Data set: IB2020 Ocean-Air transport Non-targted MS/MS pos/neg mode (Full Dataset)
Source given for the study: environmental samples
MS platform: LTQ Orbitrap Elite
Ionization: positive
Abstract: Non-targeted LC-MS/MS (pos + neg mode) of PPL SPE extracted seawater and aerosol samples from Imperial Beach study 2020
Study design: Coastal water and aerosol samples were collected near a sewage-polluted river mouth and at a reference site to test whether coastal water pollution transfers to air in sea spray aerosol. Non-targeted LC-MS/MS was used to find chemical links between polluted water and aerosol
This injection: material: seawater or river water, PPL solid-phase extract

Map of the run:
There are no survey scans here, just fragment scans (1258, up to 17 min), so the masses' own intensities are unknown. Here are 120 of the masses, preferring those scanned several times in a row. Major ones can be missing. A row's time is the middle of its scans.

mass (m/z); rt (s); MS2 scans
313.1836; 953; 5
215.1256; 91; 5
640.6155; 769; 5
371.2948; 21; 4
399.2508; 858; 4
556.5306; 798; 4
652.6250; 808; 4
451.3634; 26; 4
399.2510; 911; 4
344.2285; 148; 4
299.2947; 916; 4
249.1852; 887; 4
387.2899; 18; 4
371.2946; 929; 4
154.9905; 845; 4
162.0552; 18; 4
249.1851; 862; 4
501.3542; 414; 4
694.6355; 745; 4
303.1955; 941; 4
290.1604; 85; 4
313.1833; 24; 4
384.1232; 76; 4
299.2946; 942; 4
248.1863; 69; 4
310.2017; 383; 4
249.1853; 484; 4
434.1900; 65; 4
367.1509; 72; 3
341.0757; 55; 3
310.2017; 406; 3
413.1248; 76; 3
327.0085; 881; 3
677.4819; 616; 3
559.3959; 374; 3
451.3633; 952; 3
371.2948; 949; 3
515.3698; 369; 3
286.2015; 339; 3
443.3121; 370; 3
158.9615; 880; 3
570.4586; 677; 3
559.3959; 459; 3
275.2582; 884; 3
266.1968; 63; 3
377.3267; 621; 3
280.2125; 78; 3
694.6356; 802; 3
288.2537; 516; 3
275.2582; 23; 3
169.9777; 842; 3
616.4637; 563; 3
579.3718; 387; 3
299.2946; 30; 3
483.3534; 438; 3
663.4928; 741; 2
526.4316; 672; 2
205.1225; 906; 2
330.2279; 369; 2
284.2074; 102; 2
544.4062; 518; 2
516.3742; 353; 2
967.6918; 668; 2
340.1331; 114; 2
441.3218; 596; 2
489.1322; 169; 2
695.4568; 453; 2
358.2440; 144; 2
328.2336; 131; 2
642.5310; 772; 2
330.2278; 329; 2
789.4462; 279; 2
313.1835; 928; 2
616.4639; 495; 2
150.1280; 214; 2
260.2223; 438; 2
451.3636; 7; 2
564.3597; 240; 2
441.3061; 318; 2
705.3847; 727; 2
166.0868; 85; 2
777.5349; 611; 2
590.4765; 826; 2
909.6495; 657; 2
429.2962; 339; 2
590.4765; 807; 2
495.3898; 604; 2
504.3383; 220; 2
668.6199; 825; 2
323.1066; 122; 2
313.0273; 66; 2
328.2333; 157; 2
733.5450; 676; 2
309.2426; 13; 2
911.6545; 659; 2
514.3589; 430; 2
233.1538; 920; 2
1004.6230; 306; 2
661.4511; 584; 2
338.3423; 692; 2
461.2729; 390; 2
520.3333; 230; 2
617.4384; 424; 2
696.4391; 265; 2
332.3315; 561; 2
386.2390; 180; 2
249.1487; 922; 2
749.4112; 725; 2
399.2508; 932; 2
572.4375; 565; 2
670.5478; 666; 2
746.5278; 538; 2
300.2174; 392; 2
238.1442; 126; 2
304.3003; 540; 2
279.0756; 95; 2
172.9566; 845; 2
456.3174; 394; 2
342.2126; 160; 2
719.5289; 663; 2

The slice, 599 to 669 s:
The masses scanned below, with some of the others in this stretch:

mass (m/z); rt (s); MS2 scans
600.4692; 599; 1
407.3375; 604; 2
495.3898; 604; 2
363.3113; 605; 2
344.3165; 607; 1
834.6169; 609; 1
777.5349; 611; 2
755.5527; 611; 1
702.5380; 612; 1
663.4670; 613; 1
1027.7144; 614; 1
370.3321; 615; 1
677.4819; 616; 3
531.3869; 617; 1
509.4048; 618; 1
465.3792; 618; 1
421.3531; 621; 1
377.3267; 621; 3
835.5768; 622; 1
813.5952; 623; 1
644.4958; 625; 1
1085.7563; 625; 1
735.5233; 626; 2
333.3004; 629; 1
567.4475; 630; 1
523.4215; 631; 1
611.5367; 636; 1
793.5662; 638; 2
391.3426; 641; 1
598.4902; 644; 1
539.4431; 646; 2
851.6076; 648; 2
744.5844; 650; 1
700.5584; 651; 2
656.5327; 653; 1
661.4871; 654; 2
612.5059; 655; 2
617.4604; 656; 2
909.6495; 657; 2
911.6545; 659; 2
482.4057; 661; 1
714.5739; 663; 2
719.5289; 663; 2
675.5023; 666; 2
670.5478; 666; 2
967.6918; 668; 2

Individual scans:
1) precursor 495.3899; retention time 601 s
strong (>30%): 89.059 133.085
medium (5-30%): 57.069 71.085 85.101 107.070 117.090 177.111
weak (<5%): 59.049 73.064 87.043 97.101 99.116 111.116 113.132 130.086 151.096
Tentatively Dodecylheptaglycol, CCCCCCCCCCCCOCCOCCOCCOCCOCCOCCOCCO or a related isomer (C26H54O8, [M+H]+). Likely class: Organooxygen compounds.
Peak formulas, by exact mass: 57.069 C4H9+ | 71.085 C5H11+ | 73.064 C4H9O+ | 85.101 C6H13+ | 87.043 C4H7O2+ | 89.059 C4H9O2+ | 107.070 C4H11O3+ | 117.090 C6H13O2+ | 133.085 C6H13O3+ | 177.111 C8H17O4+

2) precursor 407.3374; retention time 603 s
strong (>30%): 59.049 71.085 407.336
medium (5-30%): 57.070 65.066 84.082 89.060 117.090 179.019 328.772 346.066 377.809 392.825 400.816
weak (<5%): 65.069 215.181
Ion C22H47O6+, likely [M+H]+ of C22H46O6; structure open. Likely class: Organooxygen compounds.
Peak formulas, by exact mass: 57.070 C4H9+ | 59.049 C3H7O+ | 71.085 C5H11+ | 117.090 C6H13O2+ | 407.336 C22H47O6+ (precursor)

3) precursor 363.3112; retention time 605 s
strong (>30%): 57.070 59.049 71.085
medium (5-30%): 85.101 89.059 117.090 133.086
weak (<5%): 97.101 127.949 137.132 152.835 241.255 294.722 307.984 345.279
Ion C20H43O5+, likely [M+H]+ of C20H42O5; structure open. Likely class: Organooxygen compounds.
Peak formulas, by exact mass: 57.070 C4H9+ | 59.049 C3H7O+ | 71.085 C5H11+ | 85.101 C6H13+ | 117.090 C6H13O2+ | 137.132 C10H17+
Candidates for C20H42O5 [M+H]+, with the chance of each: CCCCC(CC)COCC(C)OCC(C)OCC(C)OCC(C)O: 0.17 | CCCCCCCCOCC(C)OCC(C)OCC(C)OCC(C)O: 0.14 | 3,6,9,12-Tetraoxatetracosan-1-ol, CCCCCCCCCCCCOCCOCCOCCOCCO: 0.07 | 2-[2-[2-(2-octoxypropoxy)propoxy]propoxy]propan-1-ol, CCCCCCCCOC(C)COC(C)COC(C)COC(C)CO: 0.04 | CCCCC(CC)COC(C)COC(C)COC(C)COC(C)CO: 0.03 | something else: 0.55

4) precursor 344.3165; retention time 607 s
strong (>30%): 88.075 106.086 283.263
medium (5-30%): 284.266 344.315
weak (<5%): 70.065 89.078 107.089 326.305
[M+H]+ of C20H41NO3; probably N,N-bis(2-hydroxyethyl)hexadecanamide, CCCCCCCCCCCCCCCC(=O)N(CCO)CCO or a near isomer. Likely class: Fatty Acyls.
Peak formulas, by exact mass: 88.075 C4H10NO+ | 106.086 C4H12NO2+ | 283.263 C18H35O2+ | 344.315 C20H42NO3+ (precursor)

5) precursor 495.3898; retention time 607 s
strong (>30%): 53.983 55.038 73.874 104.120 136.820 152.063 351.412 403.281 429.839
The ion is C26H55O8+. This scan alone may not settle the call.

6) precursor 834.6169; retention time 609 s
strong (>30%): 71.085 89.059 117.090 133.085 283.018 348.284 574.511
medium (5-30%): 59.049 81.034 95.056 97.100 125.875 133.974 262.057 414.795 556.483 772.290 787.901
By mass alone: 117.090 C6H13O2+, 97.100 C7H13+, 89.059 C4H9O2+, 81.034 C5H5O+, 71.085 C5H11+, 59.049 C3H7O+.

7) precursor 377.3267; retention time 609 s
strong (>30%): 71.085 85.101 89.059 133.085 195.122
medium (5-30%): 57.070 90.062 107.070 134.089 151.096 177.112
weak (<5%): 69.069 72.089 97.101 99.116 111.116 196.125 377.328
Tentatively 2-[2-[2-(2-tridecoxyethoxy)ethoxy]ethoxy]ethanol, CCCCCCCCCCCCCOCCOCCOCCOCCO or a related isomer (C21H44O5, [M+H]+). Likely class: Organooxygen compounds.
Peak formulas, by exact mass: 57.070 C4H9+ | 69.069 C5H9+ | 71.085 C5H11+ | 85.101 C6H13+ | 97.101 C7H13+ | 107.070 C4H11O3+ | 151.096 C6H15O4+ | 195.122 C8H19O5+ | 377.328 C21H45O5+ (precursor)

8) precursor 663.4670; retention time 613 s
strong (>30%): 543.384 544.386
Ion C33H68NaO11+, likely [M+Na]+ of C33H68O11; structure open. Likely class: Organooxygen compounds. Another ion of the same compound would help confirm this.
Peak formulas, by exact mass: 543.384 C28H56NaO8+

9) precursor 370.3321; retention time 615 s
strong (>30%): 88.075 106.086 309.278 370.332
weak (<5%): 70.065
Likely the lipid FA 18:1 amide of diethanolamine (C22H43NO3, [M+H]+).
Peak formulas, by exact mass: 70.065 C4H8N+ | 88.075 C4H10NO+ | 106.086 C4H12NO2+ | 309.278 C20H37O2+ | 370.332 C22H44NO3+ (precursor)

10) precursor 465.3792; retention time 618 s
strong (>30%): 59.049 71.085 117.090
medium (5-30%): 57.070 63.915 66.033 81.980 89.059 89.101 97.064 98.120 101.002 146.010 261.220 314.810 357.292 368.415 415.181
Ion C25H53O7+, likely [M+H]+ of C25H52O7; structure open. Likely class: Organooxygen compounds.
Peak formulas, by exact mass: 57.070 C4H9+ | 59.049 C3H7O+ | 71.085 C5H11+ | 97.064 C6H9O+ | 117.090 C6H13O2+

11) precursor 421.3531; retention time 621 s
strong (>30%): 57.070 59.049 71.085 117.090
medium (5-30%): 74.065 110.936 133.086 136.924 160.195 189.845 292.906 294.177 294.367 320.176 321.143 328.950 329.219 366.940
By mass alone: 133.086 C6H13O3+, 117.090 C6H13O2+, 71.085 C5H11+, 59.049 C3H7O+, 57.070 C4H9+. Candidate ion formulas, none certain: C23H49O6+, score 0.24.

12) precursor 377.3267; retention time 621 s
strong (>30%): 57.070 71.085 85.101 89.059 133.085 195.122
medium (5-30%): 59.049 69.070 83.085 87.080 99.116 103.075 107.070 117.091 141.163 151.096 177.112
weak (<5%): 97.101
Tentatively 2-[2-[2-(2-tridecoxyethoxy)ethoxy]ethoxy]ethanol, CCCCCCCCCCCCCOCCOCCOCCOCCO or a related isomer (C21H44O5, [M+H]+). Likely class: Organooxygen compounds.
Peak formulas, by exact mass: 57.070 C4H9+ | 59.049 C3H7O+ | 69.070 C5H9+ | 71.085 C5H11+ | 83.085 C6H11+ | 85.101 C6H13+ | 87.080 C5H11O+ | 97.101 C7H13+ | 99.116 C7H15+ | 103.075 C5H11O2+ | 107.070 C4H11O3+ | 117.091 C6H13O2+ | 141.163 C10H21+ | 151.096 C6H15O4+ | 195.122 C8H19O5+

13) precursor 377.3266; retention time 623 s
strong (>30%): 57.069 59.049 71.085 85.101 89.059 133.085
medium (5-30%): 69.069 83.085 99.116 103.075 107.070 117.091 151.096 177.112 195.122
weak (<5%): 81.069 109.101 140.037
Tentatively 2-[2-[2-(2-tridecoxyethoxy)ethoxy]ethoxy]ethanol, CCCCCCCCCCCCCOCCOCCOCCOCCO or a related isomer (C21H44O5, [M+H]+). Likely class: Organooxygen compounds.
Peak formulas, by exact mass: 57.069 C4H9+ | 59.049 C3H7O+ | 69.069 C5H9+ | 71.085 C5H11+ | 81.069 C6H9+ | 83.085 C6H11+ | 85.101 C6H13+ | 99.116 C7H15+ | 103.075 C5H11O2+ | 107.070 C4H11O3+ | 109.101 C8H13+ | 117.091 C6H13O2+ | 151.096 C6H15O4+ | 195.122 C8H19O5+
Candidates for C21H44O5 [M+H]+, with the chance of each: 2-[2-[2-(2-tridecoxyethoxy)ethoxy]ethoxy]ethanol, CCCCCCCCCCCCCOCCOCCOCCOCCO: 0.35 | something else: 0.65

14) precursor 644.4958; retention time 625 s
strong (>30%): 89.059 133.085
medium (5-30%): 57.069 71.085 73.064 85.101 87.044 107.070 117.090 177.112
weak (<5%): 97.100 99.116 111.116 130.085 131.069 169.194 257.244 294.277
Tentatively CCCCCCCCCCCCOCCOCCOCCOCCOCCOCCOCCOCCOCCOCCO or a related isomer (C32H66O11, [M+NH4]+).
Peak formulas, by exact mass: 57.069 C4H9+ | 71.085 C5H11+ | 73.064 C4H9O+ | 85.101 C6H13+ | 87.044 C4H7O2+ | 89.059 C4H9O2+ | 97.100 C7H13+ | 107.070 C4H11O3+ | 117.090 C6H13O2+ | 133.085 C6H13O3+ | 177.112 C8H17O4+

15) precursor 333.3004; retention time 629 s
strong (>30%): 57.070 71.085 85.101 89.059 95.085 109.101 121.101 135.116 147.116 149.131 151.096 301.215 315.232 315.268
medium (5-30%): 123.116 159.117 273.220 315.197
Ion C19H41O4+, likely [M+H]+ of C19H40O4; structure open.
Peak formulas, by exact mass: 57.070 C4H9+ | 71.085 C5H11+ | 85.101 C6H13+ | 95.085 C7H11+ | 109.101 C8H13+ | 121.101 C9H13+ | 123.116 C9H15+ | 135.116 C10H15+ | 147.116 C11H15+ | 149.131 C11H17+ | 151.096 C6H15O4+
Candidates for C19H40O4 [M+H]+, with the chance of each: 2-[2-(2-tridecoxyethoxy)ethoxy]ethanol, CCCCCCCCCCCCCOCCOCCOCCO: 0.38 | 2-[2-[2-(11-methyldodecoxy)ethoxy]ethoxy]ethanol, CC(C)CCCCCCCCCCOCCOCCOCCO: 0.06 | 1-O-(2R-hydroxy-hexadecyl)-glycerol, CCCCCCCCCCCCCCC(O)COCC(O)CO: 0.04 | something else: 0.52

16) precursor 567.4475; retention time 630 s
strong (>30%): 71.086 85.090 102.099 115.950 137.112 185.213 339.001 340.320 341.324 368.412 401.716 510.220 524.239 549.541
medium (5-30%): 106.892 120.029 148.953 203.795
The ion is C30H63O9+. This scan alone may not settle the call.

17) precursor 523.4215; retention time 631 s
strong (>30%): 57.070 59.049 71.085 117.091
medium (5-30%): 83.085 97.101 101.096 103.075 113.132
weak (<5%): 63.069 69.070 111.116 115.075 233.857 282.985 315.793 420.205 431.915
Ion formula probably C28H59O8+.
Peak formulas, by exact mass: 57.070 C4H9+ | 59.049 C3H7O+ | 69.070 C5H9+ | 71.085 C5H11+ | 83.085 C6H11+ | 97.101 C7H13+ | 101.096 C6H13O+ | 103.075 C5H11O2+ | 113.132 C8H17+ | 115.075 C6H11O2+ | 117.091 C6H13O2+

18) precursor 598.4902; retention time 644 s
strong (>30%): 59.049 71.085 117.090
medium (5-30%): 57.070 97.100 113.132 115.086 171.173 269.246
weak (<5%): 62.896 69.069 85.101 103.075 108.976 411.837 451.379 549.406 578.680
Ion C31H68NO9+, likely [M+NH4]+ of C31H64O9; structure open. Likely class: Organooxygen compounds.
Peak formulas, by exact mass: 57.070 C4H9+ | 59.049 C3H7O+ | 71.085 C5H11+ | 85.101 C6H13+ | 97.100 C7H13+ | 103.075 C5H11O2+ | 113.132 C8H17+ | 117.090 C6H13O2+ | 171.173 C11H23O+ | 269.246 C17H33O2+

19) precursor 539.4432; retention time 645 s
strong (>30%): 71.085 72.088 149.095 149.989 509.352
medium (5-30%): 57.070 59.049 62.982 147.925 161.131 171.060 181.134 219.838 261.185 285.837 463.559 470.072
Ion formula probably C29H61O8+. What was isolated is the M+2 isotope of that ion.

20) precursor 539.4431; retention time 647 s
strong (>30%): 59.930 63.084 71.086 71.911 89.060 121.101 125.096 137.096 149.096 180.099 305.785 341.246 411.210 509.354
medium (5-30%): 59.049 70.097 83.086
By mass alone: 149.096 C10H13O+, 137.096 C9H13O+, 121.101 C9H13+, 89.060 C4H9O2+, 83.086 C6H11+, 71.086 C5H11+, 59.049 C3H7O+.

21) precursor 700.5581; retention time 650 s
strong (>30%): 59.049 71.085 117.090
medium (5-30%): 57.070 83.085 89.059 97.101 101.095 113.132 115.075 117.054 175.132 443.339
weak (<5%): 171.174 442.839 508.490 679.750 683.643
Ion formula probably C36H78NO11+.
Peak formulas, by exact mass: 57.070 C4H9+ | 59.049 C3H7O+ | 71.085 C5H11+ | 83.085 C6H11+ | 89.059 C4H9O2+ | 97.101 C7H13+ | 101.095 C6H13O+ | 113.132 C8H17+ | 115.075 C6H11O2+ | 117.054 C5H9O3+ | 117.090 C6H13O2+ | 175.132 C9H19O3+

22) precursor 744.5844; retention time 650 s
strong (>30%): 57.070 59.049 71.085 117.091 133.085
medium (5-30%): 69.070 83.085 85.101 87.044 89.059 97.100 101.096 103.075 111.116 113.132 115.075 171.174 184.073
Ion formula probably C38H82NO12+.
Peak formulas, by exact mass: 57.070 C4H9+ | 59.049 C3H7O+ | 69.070 C5H9+ | 71.085 C5H11+ | 83.085 C6H11+ | 85.101 C6H13+ | 87.044 C4H7O2+ | 89.059 C4H9O2+ | 97.100 C7H13+ | 101.096 C6H13O+ | 103.075 C5H11O2+ | 111.116 C8H15+ | 113.132 C8H17+ | 115.075 C6H11O2+ | 117.091 C6H13O2+ | 133.085 C6H13O3+ | 171.174 C11H23O+

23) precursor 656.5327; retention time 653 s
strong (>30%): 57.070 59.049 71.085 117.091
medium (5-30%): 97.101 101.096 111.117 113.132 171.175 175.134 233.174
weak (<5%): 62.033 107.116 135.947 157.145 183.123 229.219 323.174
Ion C34H74NO10+, likely [M+NH4]+ of C34H70O10; structure open. Likely class: Organooxygen compounds.
Peak formulas, by exact mass: 57.070 C4H9+ | 59.049 C3H7O+ | 71.085 C5H11+ | 97.101 C7H13+ | 101.096 C6H13O+ | 111.117 C8H15+ | 113.132 C8H17+ | 117.091 C6H13O2+ | 233.174 C12H25O4+

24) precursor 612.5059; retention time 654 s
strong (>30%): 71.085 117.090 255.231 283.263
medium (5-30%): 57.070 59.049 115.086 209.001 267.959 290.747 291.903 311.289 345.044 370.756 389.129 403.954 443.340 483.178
Ion C32H70NO9+, likely [M+NH4]+ of C32H66O9; structure open. Likely class: Organooxygen compounds. This scan alone may not settle the call.
Peak formulas, by exact mass: 57.070 C4H9+ | 59.049 C3H7O+ | 71.085 C5H11+ | 117.090 C6H13O2+ | 255.231 C16H31O2+ | 283.263 C18H35O2+
Candidates for C32H66O9 [M+NH4]+, with the chance of each: CCCCCCCCOCC(C)OCC(C)OCC(C)OCC(C)OCC(C)OCC(C)OCC(C)OCC(C)O (in silico): 0.17 | something else: 0.83

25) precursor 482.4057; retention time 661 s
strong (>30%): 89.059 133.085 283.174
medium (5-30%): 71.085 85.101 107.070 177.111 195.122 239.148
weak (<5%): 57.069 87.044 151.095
Ion C25H56NO7+, likely [M+NH4]+ of C25H52O7; structure open. Likely class: Organooxygen compounds.
Peak formulas, by exact mass: 71.085 C5H11+ | 85.101 C6H13+ | 107.070 C4H11O3+ | 151.095 C6H15O4+ | 195.122 C8H19O5+ | 239.148 C10H23O6+ | 283.174 C12H27O7+
Candidates for C25H52O7 [M+NH4]+, with the chance of each: CCCCCCCCCCCCCOCCOCCOCCOCCOCCOCCO: 0.27 | CCCCCCCCCCCC(C)OCCOCCOCCOCCOCCOCCO (in silico): 0.08 | something else: 0.65

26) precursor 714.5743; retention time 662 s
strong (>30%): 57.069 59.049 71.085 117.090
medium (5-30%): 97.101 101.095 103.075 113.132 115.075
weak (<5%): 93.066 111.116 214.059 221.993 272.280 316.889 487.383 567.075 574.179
Ion C37H80NO11+, likely [M+NH4]+ of C37H76O11; structure open. Likely class: Organooxygen compounds.
Peak formulas, by exact mass: 57.069 C4H9+ | 59.049 C3H7O+ | 71.085 C5H11+ | 97.101 C7H13+ | 101.095 C6H13O+ | 103.075 C5H11O2+ | 111.116 C8H15+ | 113.132 C8H17+ | 115.075 C6H11O2+ | 117.090 C6H13O2+

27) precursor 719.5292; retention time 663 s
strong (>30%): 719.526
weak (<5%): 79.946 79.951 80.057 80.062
Comes out with scan 26, and together they fit one molecule, C37H76O11, as [M+NH4]+ there and [M+Na]+ here. So this ion is probably C37H76NaO11+.

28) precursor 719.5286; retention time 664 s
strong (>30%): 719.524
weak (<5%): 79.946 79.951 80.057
Appears at about the same time as scan 26, and the two masses fit one molecule, C37H76O11, as [M+NH4]+ there and [M+Na]+ here. So this ion is probably C37H76NaO11+.

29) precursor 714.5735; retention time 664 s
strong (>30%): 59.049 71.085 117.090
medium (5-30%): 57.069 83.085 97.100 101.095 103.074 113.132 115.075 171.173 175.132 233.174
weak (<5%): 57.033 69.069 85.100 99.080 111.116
Ion C37H80NO11+, likely [M+NH4]+ of C37H76O11; structure open. Likely class: Organooxygen compounds.
Peak formulas, by exact mass: 57.033 C3H5O+ | 57.069 C4H9+ | 59.049 C3H7O+ | 71.085 C5H11+ | 83.085 C6H11+ | 97.100 C7H13+ | 99.080 C6H11O+ | 101.095 C6H13O+ | 103.074 C5H11O2+ | 111.116 C8H15+ | 113.132 C8H17+ | 115.075 C6H11O2+ | 117.090 C6H13O2+ | 171.173 C11H23O+ | 175.132 C9H19O3+ | 233.174 C12H25O4+

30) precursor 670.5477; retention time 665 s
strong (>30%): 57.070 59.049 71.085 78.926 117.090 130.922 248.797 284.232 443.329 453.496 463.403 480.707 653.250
The ion is C35H76NO10+. This scan alone may not settle the call.

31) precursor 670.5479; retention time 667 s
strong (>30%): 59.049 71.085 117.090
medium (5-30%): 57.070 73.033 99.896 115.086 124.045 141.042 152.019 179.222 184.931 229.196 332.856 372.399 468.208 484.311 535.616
Ion C35H76NO10+, likely [M+NH4]+ of C35H72O10; structure open. Likely class: Organooxygen compounds. This scan alone may not settle the call.
Peak formulas, by exact mass: 57.070 C4H9+ | 59.049 C3H7O+ | 71.085 C5H11+ | 117.090 C6H13O2+ | 152.019 C3H6NO6+

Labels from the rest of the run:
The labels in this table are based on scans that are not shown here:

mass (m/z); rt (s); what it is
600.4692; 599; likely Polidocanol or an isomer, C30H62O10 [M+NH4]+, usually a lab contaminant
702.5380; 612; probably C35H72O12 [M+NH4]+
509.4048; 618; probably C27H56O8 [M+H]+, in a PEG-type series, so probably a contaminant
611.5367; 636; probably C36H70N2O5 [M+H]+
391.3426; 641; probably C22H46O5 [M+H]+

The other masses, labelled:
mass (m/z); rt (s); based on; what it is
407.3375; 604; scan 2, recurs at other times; probably C22H46O6 [M+H]+ (perhaps background, or a peak's tail)
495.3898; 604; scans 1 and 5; tentatively Dodecylheptaglycol or an isomer, C26H54O8 [M+H]+, usually a lab contaminant
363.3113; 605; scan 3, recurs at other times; probably C20H42O5 [M+H]+ (perhaps background, or a peak's tail)
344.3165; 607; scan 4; likely N,N-bis(2-hydroxyethyl)hexadecanamide or an isomer, C20H41NO3 [M+H]+, usually a lab contaminant
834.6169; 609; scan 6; not assigned
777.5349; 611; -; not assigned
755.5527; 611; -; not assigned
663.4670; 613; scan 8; probably C33H68O11 [M+Na]+
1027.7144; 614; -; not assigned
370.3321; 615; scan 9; likely FA 18:1 amide of diethanolamine, C22H43NO3 [M+H]+, usually a lab contaminant
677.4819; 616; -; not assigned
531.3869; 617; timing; probably [M+Na]+ of the molecule that gives 509.4048 (C27H56O8), in a PEG-type series, so probably a contaminant
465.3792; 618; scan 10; probably C25H52O7 [M+H]+, in a PEG-type series, so probably a contaminant
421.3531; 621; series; probably a PEG-type polymer or detergent, in a series with steps of C2H4O
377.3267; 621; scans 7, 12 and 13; tentatively 2-[2-[2-(2-tridecoxyethoxy)ethoxy]ethoxy]ethanol or an isomer, C21H44O5 [M+H]+, usually a lab contaminant
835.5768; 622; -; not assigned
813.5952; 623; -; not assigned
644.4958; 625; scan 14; tentatively CCCCCCCCCCCCOCCOCCOCCOCCOCCOCCOCCOCCOCCOCCO or an isomer, C32H66O11 [M+NH4]+, usually a lab contaminant
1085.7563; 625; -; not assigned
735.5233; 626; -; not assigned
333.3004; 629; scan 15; probably C19H40O4 [M+H]+, in a PEG-type series, so probably a contaminant
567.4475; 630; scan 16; probably C30H63O9+
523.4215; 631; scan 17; tentatively C28H59O8+
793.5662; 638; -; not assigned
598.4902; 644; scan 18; probably C31H64O9 [M+NH4]+
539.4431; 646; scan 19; perhaps an isotope peak of C29H61O8+
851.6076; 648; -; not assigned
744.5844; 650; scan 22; tentatively C38H82NO12+
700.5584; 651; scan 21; tentatively C36H78NO11+
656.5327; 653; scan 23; probably C34H70O10 [M+NH4]+
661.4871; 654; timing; probably [M+Na]+ of the molecule that gives 656.5327 (C34H70O10)
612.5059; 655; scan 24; probably C32H66O9 [M+NH4]+
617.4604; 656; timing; probably [M+Na]+ of the molecule that gives 612.5059 (C32H66O9)
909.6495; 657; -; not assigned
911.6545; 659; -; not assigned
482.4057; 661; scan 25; probably C25H52O7 [M+NH4]+
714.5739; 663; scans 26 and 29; probably C37H76O11 [M+NH4]+
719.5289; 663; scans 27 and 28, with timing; probably [M+Na]+ of the molecule that gives 714.5739 (C37H76O11)
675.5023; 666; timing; probably [M+Na]+ of the molecule that gives 670.5478 (C35H72O10)
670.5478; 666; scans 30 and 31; probably C35H72O10 [M+NH4]+
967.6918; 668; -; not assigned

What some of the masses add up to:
- At 618 s, 2 masses probably come from one molecule, C27H56O8, in a PEG-type series, so probably a contaminant: 509.4048 [M+H]+ and 531.3869 [M+Na]+.
- At 653 s, 2 masses probably come from one molecule, C34H70O10: 656.5327 [M+NH4]+ and 661.4871 [M+Na]+.
- At 655 s, 2 masses probably come from one molecule, C32H66O9: 612.5059 [M+NH4]+ and 617.4604 [M+Na]+.
- At 663 s, 2 masses probably come from one molecule, C37H76O11: 714.5739 [M+NH4]+ and 719.5289 [M+Na]+.
- At 666 s, 2 masses probably come from one molecule, C35H72O10: 670.5478 [M+NH4]+ and 675.5023 [M+Na]+.